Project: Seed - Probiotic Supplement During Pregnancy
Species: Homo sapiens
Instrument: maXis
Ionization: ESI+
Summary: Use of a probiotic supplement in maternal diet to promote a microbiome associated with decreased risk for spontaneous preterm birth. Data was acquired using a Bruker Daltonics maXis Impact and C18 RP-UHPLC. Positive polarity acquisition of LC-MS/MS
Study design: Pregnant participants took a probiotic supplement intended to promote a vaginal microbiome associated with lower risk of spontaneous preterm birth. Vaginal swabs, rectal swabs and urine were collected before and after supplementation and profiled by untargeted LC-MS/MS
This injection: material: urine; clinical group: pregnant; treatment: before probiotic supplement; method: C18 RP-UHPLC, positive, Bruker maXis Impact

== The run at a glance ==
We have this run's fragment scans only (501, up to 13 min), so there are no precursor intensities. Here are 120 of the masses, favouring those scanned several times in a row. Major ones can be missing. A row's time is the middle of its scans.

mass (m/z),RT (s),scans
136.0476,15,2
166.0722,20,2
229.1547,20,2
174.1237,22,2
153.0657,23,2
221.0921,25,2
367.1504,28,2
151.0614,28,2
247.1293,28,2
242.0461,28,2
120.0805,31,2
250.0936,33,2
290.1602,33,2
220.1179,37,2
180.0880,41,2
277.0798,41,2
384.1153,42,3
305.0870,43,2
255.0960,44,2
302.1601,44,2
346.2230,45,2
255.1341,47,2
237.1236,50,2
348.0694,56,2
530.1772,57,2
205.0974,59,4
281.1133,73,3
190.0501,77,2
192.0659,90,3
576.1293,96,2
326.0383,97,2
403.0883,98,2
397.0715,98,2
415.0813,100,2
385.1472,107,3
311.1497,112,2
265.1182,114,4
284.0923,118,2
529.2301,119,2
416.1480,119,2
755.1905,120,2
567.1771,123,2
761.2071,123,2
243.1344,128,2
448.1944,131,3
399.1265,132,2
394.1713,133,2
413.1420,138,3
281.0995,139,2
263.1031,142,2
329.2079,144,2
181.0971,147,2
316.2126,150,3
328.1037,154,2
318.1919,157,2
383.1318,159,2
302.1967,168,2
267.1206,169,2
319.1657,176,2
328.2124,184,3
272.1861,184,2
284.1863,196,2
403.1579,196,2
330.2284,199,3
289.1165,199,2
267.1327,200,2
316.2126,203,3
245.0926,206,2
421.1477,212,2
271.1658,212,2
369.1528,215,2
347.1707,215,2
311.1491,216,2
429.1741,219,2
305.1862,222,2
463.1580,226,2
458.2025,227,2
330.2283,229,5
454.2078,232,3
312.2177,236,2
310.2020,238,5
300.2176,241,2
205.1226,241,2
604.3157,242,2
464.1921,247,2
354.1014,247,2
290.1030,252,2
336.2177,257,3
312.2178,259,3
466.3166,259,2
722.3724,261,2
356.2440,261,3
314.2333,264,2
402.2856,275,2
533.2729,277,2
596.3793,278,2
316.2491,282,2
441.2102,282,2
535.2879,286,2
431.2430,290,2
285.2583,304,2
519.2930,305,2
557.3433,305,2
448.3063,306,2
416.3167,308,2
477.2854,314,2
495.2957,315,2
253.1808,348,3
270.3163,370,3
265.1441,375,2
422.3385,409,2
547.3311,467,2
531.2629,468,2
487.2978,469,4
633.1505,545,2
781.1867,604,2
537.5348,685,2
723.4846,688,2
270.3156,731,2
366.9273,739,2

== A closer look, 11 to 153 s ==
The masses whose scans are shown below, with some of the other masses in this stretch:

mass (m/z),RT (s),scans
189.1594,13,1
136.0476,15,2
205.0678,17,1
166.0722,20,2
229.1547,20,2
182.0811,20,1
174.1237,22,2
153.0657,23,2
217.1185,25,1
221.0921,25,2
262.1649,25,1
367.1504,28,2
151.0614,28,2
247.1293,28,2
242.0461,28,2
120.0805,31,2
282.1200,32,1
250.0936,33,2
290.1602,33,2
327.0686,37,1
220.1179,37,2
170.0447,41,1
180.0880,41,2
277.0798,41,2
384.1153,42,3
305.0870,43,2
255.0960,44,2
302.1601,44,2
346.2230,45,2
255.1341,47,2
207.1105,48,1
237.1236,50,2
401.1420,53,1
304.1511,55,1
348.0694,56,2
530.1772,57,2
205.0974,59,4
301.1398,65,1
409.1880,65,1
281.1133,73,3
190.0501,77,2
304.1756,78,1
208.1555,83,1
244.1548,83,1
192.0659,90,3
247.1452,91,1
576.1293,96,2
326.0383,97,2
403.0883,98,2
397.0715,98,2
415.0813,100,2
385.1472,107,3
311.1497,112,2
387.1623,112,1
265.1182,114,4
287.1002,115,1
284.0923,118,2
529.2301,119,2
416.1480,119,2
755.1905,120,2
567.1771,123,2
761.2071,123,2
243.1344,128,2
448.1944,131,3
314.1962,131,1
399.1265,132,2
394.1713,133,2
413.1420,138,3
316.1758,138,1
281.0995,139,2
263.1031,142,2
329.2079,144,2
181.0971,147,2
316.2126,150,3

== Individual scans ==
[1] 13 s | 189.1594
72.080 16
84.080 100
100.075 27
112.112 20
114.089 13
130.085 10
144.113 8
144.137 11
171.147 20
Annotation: Composition C9H21N2O2+; not identified further.
Peak assignments: 72.080 C4H10N+ | 84.080 C5H10N+ | 100.075 C5H10NO+ (loss of C4H11NO) | 112.112 C7H14N+ (loss of C2H7NO2) | 130.085 C6H12NO2+ (loss of C3H9N)

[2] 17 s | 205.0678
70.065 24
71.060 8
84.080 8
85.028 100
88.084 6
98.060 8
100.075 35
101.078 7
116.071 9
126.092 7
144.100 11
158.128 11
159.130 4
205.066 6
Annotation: Fragments with one fitting formula: 98.060 C5H8NO+, 84.080 C5H10N+, 71.060 C3H7N2+, 70.065 C4H8N+.

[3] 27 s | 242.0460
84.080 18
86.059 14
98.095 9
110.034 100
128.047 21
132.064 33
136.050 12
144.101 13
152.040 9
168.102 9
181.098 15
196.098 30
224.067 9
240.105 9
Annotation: C8H13NNaO4S+; most likely C8H13NO4S as [M+Na]+. No structure assigned. Likely class: Carboxylic acids and derivatives. Another ion of the same compound would help confirm this.
Peak assignments: 84.080 C5H10N+ | 132.064 C5H10NO3+

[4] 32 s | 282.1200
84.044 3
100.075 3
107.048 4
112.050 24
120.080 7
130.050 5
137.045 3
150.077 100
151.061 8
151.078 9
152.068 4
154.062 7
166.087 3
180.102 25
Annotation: Composition C11H16N5O4+; not identified further. Likely class: Purine nucleosides.
Peak assignments: 112.050 C4H6N3O+ | 120.080 C8H10N+ | 130.050 C5H8NO3+ | 150.077 C6H8N5+ | 151.061 C6H7N4O+ | 154.062 C6H8N3O2+

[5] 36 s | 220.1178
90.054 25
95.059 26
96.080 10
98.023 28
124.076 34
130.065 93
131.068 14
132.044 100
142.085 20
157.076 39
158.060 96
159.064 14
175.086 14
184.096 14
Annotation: Likely pantothenic acid, CC(C)(CO)C(O)C(=O)NCCC(=O)O (C9H17NO5, [M+H]+).
Possible structures for C9H17NO5 [M+H]+ (probability): pantothenic acid, CC(C)(CO)C(O)C(=O)NCCC(=O)O, p=78% | 3-[(2,4-dihydroxy-4-methylpentanoyl)amino]propanoic acid, CC(C)(O)CC(O)C(=O)NCCC(=O)O, p=3% | not listed, p=19%
Peak assignments: 90.054 C3H8NO2+ | 96.080 C6H10N+ | 98.023 C4H4NO2+ | 124.076 C7H10NO+ | 130.065 C9H8N+ | 132.044 C8H6NO+ | 142.085 C7H12NO2+ (loss of C2H6O3) | 184.096 C9H14NO3+ (loss of 2 H2O)

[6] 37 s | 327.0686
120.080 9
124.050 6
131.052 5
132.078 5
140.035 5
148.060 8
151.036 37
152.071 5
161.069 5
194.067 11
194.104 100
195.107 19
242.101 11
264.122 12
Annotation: Composition C12H16NaO9+; not identified further. This scan alone may not settle the call. Some main peaks are unassigned, so the spectrum may be mixed.

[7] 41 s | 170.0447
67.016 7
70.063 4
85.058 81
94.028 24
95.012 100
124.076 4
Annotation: Best ion formula, uncertain: C7H8NO4+. Another ion of the same compound would help confirm this.
Peak assignments: 94.028 C5H4NO+ (loss of C2H4O3) | 95.012 C5H3O2+ (loss of C2H5NO2)

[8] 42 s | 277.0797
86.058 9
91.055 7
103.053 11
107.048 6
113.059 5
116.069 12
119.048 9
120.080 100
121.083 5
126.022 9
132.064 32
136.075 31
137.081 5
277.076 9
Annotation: C11H14N2NaO5+; most likely C11H14N2O5 as [M+Na]+. No structure assigned. Likely class: Carboxylic acids and derivatives. Another ion of the same compound would help confirm this.
Peak assignments: 103.053 C8H7+ | 113.059 C6H9O2+ | 119.048 C8H7O+ | 120.080 C8H10N+ | 132.064 C5H10NO3+ | 136.075 C8H10NO+ | 277.076 C11H14N2NaO5+ precursor

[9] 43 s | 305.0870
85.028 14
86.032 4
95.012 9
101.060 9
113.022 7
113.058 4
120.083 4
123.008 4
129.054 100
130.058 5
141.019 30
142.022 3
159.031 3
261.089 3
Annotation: C12H17O9+; most likely C12H16O9 as [M+H]+. No structure assigned. Another ion of the same compound would help confirm this.
Peak assignments: 85.028 C4H5O2+ | 95.012 C5H3O2+ | 101.060 C5H9O2+ | 129.054 C6H9O3+ | 141.019 C6H5O4+

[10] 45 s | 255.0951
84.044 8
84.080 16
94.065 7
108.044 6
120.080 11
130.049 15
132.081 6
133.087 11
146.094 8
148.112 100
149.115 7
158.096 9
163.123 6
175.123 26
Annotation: Candidate ion formulas, none certain: C15H15N2S+, score 0.77. Top candidate: [M+H]+ of C15H14N2S. Under C15H15N2S+: fragments: 158.096 C11H12N+, 132.081 C9H10N+, 120.080 C8H10N+, 94.065 C6H8N+, 84.080 C5H10N+.

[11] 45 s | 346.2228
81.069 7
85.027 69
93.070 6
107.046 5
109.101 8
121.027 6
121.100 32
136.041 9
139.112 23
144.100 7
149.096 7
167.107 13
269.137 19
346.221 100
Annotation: Fragments with one fitting formula: 167.107 C10H15O2+, 139.112 C9H15O+, 121.100 C9H13+, 109.101 C8H13+, 93.070 C7H9+, 81.069 C6H9+.

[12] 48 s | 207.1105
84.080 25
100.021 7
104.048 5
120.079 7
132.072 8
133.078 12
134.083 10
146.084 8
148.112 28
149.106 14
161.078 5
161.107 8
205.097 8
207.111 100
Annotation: Composition C9H16N2NaO2+; not identified further. Another ion of the same compound would help confirm this.

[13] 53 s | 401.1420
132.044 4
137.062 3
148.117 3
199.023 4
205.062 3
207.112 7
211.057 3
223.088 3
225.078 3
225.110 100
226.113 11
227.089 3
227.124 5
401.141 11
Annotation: C16H26NaO10+; most likely C16H26O10 as [M+Na]+. No structure assigned. Another ion of the same compound would help confirm this.
Peak assignments: 225.110 C10H18NaO4+ | 401.141 C16H26NaO10+ precursor

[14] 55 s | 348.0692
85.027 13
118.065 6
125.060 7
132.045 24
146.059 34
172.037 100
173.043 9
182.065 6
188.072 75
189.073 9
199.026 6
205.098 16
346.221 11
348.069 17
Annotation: C14H15NNaO8+; most likely C14H15NO8 as [M+Na]+. No structure assigned. Likely class: Organooxygen compounds. This scan alone may not settle the call.
Peak assignments: 85.027 C4H5O2+ | 118.065 C8H8N+ | 125.060 C7H9O2+ | 132.045 C8H6NO+ | 146.059 C9H8NO+ | 172.037 C8H7NNaO2+ | 348.069 C14H15NNaO8+ precursor

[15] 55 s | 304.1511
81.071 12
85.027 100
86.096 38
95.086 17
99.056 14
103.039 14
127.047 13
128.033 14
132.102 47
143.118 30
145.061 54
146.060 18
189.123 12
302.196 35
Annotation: C12H22N3O6+; most likely C12H21N3O6 as [M+H]+. No structure assigned.
Peak assignments: 81.071 C6H9+ | 86.096 C5H12N+ | 95.086 C7H11+ | 99.056 C4H7N2O+ | 103.039 C4H7O3+ | 128.033 C5H6NO3+ | 132.102 C6H14NO2+ | 143.118 C7H15N2O+ | 145.061 C5H9N2O3+ | 146.060 C9H8NO+ | 189.123 C8H17N2O3+

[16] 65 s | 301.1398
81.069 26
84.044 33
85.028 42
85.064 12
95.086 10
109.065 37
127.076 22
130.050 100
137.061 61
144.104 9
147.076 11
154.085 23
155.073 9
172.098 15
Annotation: C13H21N2O6+; most likely C13H20N2O6 as [M+H]+. No structure assigned. Likely class: Carboxylic acids and derivatives.
Peak assignments: 81.069 C6H9+ | 84.044 C4H6NO+ | 85.028 C4H5O2+ | 85.064 C5H9O+ | 95.086 C7H11+ | 109.065 C7H9O+ | 130.050 C5H8NO3+ | 147.076 C5H11N2O3+ | 154.085 C8H12NO2+

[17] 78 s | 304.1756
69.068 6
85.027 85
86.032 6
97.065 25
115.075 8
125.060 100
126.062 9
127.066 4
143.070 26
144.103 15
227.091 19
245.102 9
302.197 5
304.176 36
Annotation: Composition C14H26NO6+; not identified further. Likely class: Fatty Acyls.
Peak assignments: 97.065 C6H9O+ | 115.075 C6H11O2+ | 125.060 C7H9O2+ | 143.070 C7H11O3+ | 227.091 C11H15O5+ | 245.102 C11H17O6+ (loss of C3H9N) | 304.176 C14H26NO6+ precursor

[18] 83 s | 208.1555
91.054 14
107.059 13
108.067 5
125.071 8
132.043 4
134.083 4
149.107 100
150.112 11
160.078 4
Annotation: Best ion formula, uncertain: C10H18N5+. This spectrum alone may not be enough to confirm it.
Peak assignments: 91.054 C7H7+ | 149.107 C9H13N2+ (loss of CH5N3)

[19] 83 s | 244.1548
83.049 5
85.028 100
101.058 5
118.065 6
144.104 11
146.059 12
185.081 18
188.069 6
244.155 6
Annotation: [M]+ of CAR 5:1, C12H22NO4; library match, given at the level the spectrum supports. Double-bond position and branching are not determined. (acylcarnitine).
Peak assignments: 83.049 C5H7O+ | 85.028 C4H5O2+ | 185.081 C9H13O4+ (loss of C3H9N) | 244.155 C12H22NO4+ precursor

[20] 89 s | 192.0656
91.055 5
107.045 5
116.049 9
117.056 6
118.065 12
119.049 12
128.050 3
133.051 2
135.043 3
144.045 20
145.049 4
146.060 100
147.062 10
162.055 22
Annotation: C10H10NO3+; most likely C10H9NO3 as [M+H]+. No structure assigned. Likely class: Indoles and derivatives.
Peak assignments: 91.055 C7H7+ | 116.049 C8H6N+ (loss of C2H4O3) | 118.065 C8H8N+ (loss of C2H2O3) | 119.049 C8H7O+ (loss of C2H3NO2) | 146.060 C9H8NO+ (loss of CH2O2) | 162.055 C9H8NO2+ (loss of CH2O)

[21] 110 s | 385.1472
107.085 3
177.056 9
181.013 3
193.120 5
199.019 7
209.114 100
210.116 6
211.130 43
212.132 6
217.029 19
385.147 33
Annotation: C16H26NaO9+; most likely C16H26O9 as [M+Na]+. No structure assigned.
Peak assignments: 193.120 C10H18NaO2+ | 209.114 C10H18NaO3+ | 211.130 C10H20NaO3+ | 385.147 C16H26NaO9+ precursor

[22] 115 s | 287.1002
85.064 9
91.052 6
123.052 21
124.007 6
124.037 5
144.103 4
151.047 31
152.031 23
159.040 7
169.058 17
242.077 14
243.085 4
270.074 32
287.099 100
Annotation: Phenylacetylglutamine, NC(=O)CCC(NC(=O)Cc1ccccc1)C(=O)O; C13H16N2O4, [M+Na]+. No standard was run. Likely class: Carboxylic acids and derivatives.
Possible structures for C13H16N2O4 [M+Na]+ (probability): Phenylacetylglutamine, NC(=O)CCC(NC(=O)Cc1ccccc1)C(=O)O, p=92% | not listed, p=8%
Peak assignments: 85.064 C5H9O+ | 124.037 C4H7NNaO2+ | 144.103 C7H14NO2+ | 151.047 C5H8N2NaO2+ | 152.031 C5H7NNaO3+ | 159.040 C5H7N2O4+ | 169.058 C5H10N2NaO3+ | 243.085 C12H14NNaO3+• | 270.074 C13H13NNaO4+ (loss of NH3) | 287.099 C13H16N2NaO4+ precursor

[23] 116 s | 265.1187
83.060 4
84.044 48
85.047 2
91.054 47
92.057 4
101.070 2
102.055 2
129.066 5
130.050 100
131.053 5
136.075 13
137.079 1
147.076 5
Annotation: Appears at about the same time as scan 22, and the two masses fit one molecule, C13H16N2O4, as [M+Na]+ there and [M+H]+ here. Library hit: Phenylacetylglutamine; C13H16N2O4; [M+H]+; c1(CC(=O)NC(CCC(N)=O)C(=O)O)ccccc1. A positional isomer or stereoisomer could give the same spectrum. (Carboxylic acids and derivatives).
Peak assignments: 83.060 C4H7N2+ | 84.044 C4H6NO+ | 91.054 C7H7+ benzyl/tropylium | 101.070 C4H9N2O+ | 102.055 C4H8NO2+ | 129.066 C5H9N2O2+ | 130.050 C5H8NO3+ (*C(CCC(N)=O)C(=O)O) | 136.075 C8H10NO+ (*NC(=O)Cc1ccccc1) | 147.076 C5H11N2O3+ (*NC(CCC(N)=O)C(=O)O)

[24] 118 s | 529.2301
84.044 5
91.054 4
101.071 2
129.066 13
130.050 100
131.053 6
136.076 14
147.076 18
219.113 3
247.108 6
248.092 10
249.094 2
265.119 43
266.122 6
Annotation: Appears at about the same time as scan 22, and together they fit one molecule, C13H16N2O4, as [M+Na]+ there and [2M+H]+ here. The ion is then C26H33N4O8+.
Peak assignments: 84.044 C4H6NO+ | 91.054 C7H7+ | 129.066 C5H9N2O2+ | 130.050 C5H8NO3+ | 136.076 C8H10NO+ | 147.076 C5H11N2O3+ | 247.108 C13H15N2O3+ | 248.092 C13H14NO4+ | 265.119 C13H17N2O4+

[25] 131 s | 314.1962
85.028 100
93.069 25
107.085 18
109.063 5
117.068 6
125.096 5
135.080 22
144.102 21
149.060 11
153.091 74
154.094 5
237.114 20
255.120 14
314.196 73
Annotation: CAR 9:2;O, C16H27NO5, [M+H]+; acylcarnitine by its class-specific fragments.
Peak assignments: 85.028 C4H5O2+ | 93.069 C7H9+ | 107.085 C8H11+ | 125.096 C8H13O+ | 135.080 C9H11O+ | 144.102 C7H14NO2+ | 149.060 C9H9O2+ | 153.091 C9H13O2+ | 314.196 C16H28NO5+ precursor

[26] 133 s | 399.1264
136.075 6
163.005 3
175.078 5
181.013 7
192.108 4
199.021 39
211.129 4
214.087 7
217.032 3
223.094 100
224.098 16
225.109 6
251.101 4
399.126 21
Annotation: C16H24NaO10+; most likely C16H24O10 as [M+Na]+. No structure assigned.
Peak assignments: 181.013 C8H5O5+ | 199.021 C6H8NaO6+ | 223.094 C10H16NaO4+ | 225.109 C10H18NaO4+ | 399.126 C16H24NaO10+ precursor

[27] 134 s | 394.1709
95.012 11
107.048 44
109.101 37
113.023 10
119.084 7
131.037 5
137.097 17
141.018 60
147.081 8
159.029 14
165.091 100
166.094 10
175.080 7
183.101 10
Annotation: Elutes with scan 26, and the two masses fit one molecule, C16H24O10, as [M+Na]+ there and [M+NH4]+ here. So this ion is probably C16H28NO10+.
Peak assignments: 95.012 C5H3O2+ | 107.048 C7H7O+ | 109.101 C8H13+ | 113.023 C5H5O3+ | 137.097 C9H13O+ | 141.018 C6H5O4+ | 147.081 C10H11O+ | 159.029 C6H7O5+ | 165.091 C10H13O2+ | 183.101 C10H15O3+

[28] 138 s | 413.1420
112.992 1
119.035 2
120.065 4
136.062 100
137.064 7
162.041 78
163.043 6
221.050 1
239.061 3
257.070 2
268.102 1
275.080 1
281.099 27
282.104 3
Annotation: [M+H]+ of N6-Threonylcarbamoyladenosine (C15H20N6O8); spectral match. CC(O)C(NC(=O)Nc1ncnc2c1ncn2C1OC(CO)C(O)C1O)C(=O)O A positional isomer or stereoisomer could give the same spectrum. Belongs to Nucleosides, nucleotides, and analogues > Purine nucleosides.
Peak assignments: 119.035 C5H3N4+ | 120.065 C4H10NO3+ (*NC(C(=O)O)C(C)O) | 136.062 C5H6N5+ protonated adenine | 162.041 C6H4N5O+ | 281.099 C10H13N6O4+ (*n1cnc2c(NC(=O)NC(C(=O)O)C(C)O)ncnc21)

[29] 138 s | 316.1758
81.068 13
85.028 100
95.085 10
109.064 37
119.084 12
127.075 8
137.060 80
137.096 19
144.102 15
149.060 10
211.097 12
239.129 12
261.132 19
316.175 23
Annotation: acylcarnitine; CAR 8:2;O2; C15H25NO6; [M+H]+. The places of the oxygens and of any double bond are not determined.
Peak assignments: 85.028 C4H5O2+ | 95.085 C7H11+ | 109.064 C7H9O+ | 119.084 C9H11+ | 127.075 C7H11O2+ | 137.060 C8H9O2+ | 137.096 C9H13O+ | 144.102 C7H14NO2+ | 149.060 C9H9O2+ | 211.097 C11H15O4+ | 261.132 C12H21O6+ (loss of C3H5N) | 316.175 C15H26NO6+ precursor

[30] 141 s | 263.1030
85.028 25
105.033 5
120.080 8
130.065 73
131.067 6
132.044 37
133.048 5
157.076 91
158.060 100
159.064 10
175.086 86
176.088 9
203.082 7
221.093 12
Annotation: C13H15N2O4+; most likely C13H14N2O4 as [M+H]+. No structure assigned.
Peak assignments: 85.028 C4H5O2+ | 105.033 C7H5O+ | 120.080 C8H10N+ | 130.065 C9H8N+ | 132.044 C8H6NO+ | 157.076 C10H9N2+ | 158.060 C10H8NO+ | 175.086 C10H11N2O+ (loss of C3H4O3) | 203.082 C11H11N2O2+ (loss of C2H4O2)

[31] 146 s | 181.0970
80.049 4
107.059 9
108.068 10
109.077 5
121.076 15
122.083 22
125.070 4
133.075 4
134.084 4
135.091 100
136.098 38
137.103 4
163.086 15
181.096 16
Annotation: Composition C9H13N2O2+; not identified further.
Peak assignments: 108.068 C6H8N2+• | 121.076 C7H9N2+ (loss of C2H4O2) | 122.083 C7H10N2+• | 135.091 C8H11N2+ (loss of CH2O2) | 136.098 C8H12N2+• | 163.086 C9H11N2O+ (loss of H2O) | 181.096 C9H13N2O2+ precursor

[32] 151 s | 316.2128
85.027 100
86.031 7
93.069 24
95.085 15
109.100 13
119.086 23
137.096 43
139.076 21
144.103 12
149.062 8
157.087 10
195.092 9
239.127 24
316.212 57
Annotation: Fragments are those of a acylcarnitine. Mass fits CAR 9:1;O, C16H29NO5, as [M+H]+.
Peak assignments: 85.027 C4H5O2+ | 93.069 C7H9+ | 95.085 C7H11+ | 109.100 C8H13+ | 119.086 C9H11+ | 137.096 C9H13O+ | 139.076 C8H11O2+ | 157.087 C11H11N+• | 239.127 C13H19O4+ | 316.212 C16H30NO5+ precursor

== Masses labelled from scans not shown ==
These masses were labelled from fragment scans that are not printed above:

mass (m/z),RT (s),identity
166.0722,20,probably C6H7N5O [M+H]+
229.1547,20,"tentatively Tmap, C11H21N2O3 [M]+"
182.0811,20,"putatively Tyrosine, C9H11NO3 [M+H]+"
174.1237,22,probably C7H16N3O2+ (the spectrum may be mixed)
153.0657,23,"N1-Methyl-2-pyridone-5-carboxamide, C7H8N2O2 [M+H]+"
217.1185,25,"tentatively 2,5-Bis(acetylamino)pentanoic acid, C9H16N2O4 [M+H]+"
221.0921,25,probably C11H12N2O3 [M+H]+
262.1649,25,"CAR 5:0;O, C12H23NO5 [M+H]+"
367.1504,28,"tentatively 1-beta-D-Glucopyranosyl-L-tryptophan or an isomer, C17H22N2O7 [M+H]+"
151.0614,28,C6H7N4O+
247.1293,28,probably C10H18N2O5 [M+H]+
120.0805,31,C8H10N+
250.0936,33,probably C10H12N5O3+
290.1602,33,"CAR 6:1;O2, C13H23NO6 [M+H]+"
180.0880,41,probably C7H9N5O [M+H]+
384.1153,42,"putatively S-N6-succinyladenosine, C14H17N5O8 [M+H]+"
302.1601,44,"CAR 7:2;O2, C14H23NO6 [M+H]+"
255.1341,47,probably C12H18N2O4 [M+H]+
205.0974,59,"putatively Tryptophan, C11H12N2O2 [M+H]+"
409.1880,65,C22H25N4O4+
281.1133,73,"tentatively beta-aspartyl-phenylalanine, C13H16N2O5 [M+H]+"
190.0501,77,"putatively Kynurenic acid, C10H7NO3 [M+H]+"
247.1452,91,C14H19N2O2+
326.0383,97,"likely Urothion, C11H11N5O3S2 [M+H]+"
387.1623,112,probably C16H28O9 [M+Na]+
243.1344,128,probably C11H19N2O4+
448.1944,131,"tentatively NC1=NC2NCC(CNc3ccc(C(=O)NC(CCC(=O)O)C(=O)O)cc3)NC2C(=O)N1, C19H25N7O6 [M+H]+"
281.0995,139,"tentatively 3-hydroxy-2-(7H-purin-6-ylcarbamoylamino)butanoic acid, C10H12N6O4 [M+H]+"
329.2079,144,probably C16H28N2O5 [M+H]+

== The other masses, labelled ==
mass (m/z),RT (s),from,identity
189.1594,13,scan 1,C9H21N2O2+
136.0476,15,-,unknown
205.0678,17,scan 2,unknown
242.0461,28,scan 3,probably C8H13NO4S [M+Na]+
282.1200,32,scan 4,C11H16N5O4+
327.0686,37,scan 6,probably C12H16NaO9+ (the spectrum may be mixed)
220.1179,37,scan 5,"likely pantothenic acid, C9H17NO5 [M+H]+"
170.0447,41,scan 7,tentatively C7H8NO4+
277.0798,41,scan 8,probably C11H14N2O5 [M+Na]+
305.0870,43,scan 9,probably C12H16O9 [M+H]+
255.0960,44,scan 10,unknown
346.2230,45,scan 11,unknown
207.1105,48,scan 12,probably C9H16N2NaO2+
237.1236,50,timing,probably [M+H-H2O]+ of the molecule that gives 255.1341 (C12H18N2O4)
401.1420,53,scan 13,probably C16H26O10 [M+Na]+
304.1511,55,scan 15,probably C12H21N3O6 [M+H]+
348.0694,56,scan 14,probably C14H15NO8 [M+Na]+
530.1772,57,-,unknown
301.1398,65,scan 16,probably C13H20N2O6 [M+H]+
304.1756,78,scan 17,C14H26NO6+
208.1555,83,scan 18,tentatively C10H18N5+
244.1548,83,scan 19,"putatively CAR 5:1, C12H22NO4 [M]+"
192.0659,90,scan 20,probably C10H9NO3 [M+H]+
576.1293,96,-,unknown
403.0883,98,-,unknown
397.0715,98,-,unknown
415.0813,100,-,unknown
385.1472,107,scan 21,probably C16H26O9 [M+Na]+
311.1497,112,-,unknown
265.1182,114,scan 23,"putatively Phenylacetylglutamine, C13H16N2O4 [M+H]+"
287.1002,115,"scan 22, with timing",probably [M+Na]+ of the molecule that gives 265.1182 (putatively Phenylacetylglutamine)
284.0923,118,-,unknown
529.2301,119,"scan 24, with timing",probably [2M+H]+ of the molecule that gives 265.1182 (putatively Phenylacetylglutamine)
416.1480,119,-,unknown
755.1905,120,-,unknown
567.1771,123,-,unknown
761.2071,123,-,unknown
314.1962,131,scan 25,"CAR 9:2;O, C16H27NO5 [M+H]+"
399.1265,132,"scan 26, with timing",probably [M+Na]+ of the molecule that gives 394.1713 (C16H24O10)
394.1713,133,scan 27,probably C16H24O10 [M+NH4]+
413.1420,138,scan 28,"putatively N6-Threonylcarbamoyladenosine, C15H20N6O8 [M+H]+"
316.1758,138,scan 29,"CAR 8:2;O2, C15H25NO6 [M+H]+"
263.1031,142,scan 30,probably C13H14N2O4 [M+H]+
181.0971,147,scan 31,C9H13N2O2+
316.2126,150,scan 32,"CAR 9:1;O, C16H29NO5 [M+H]+"

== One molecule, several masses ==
- At 47 s, 2 masses probably come from one molecule, C12H18N2O4: 255.1341 [M+H]+ and 237.1236 [M+H-H2O]+.
- At 114 s, 3 masses probably come from one molecule, putatively Phenylacetylglutamine (C13H16N2O4): 265.1182 [M+H]+, 287.1002 [M+Na]+ and 529.2301 [2M+H]+.
- At 133 s, 2 masses probably come from one molecule, C16H24O10: 394.1713 [M+NH4]+ and 399.1265 [M+Na]+.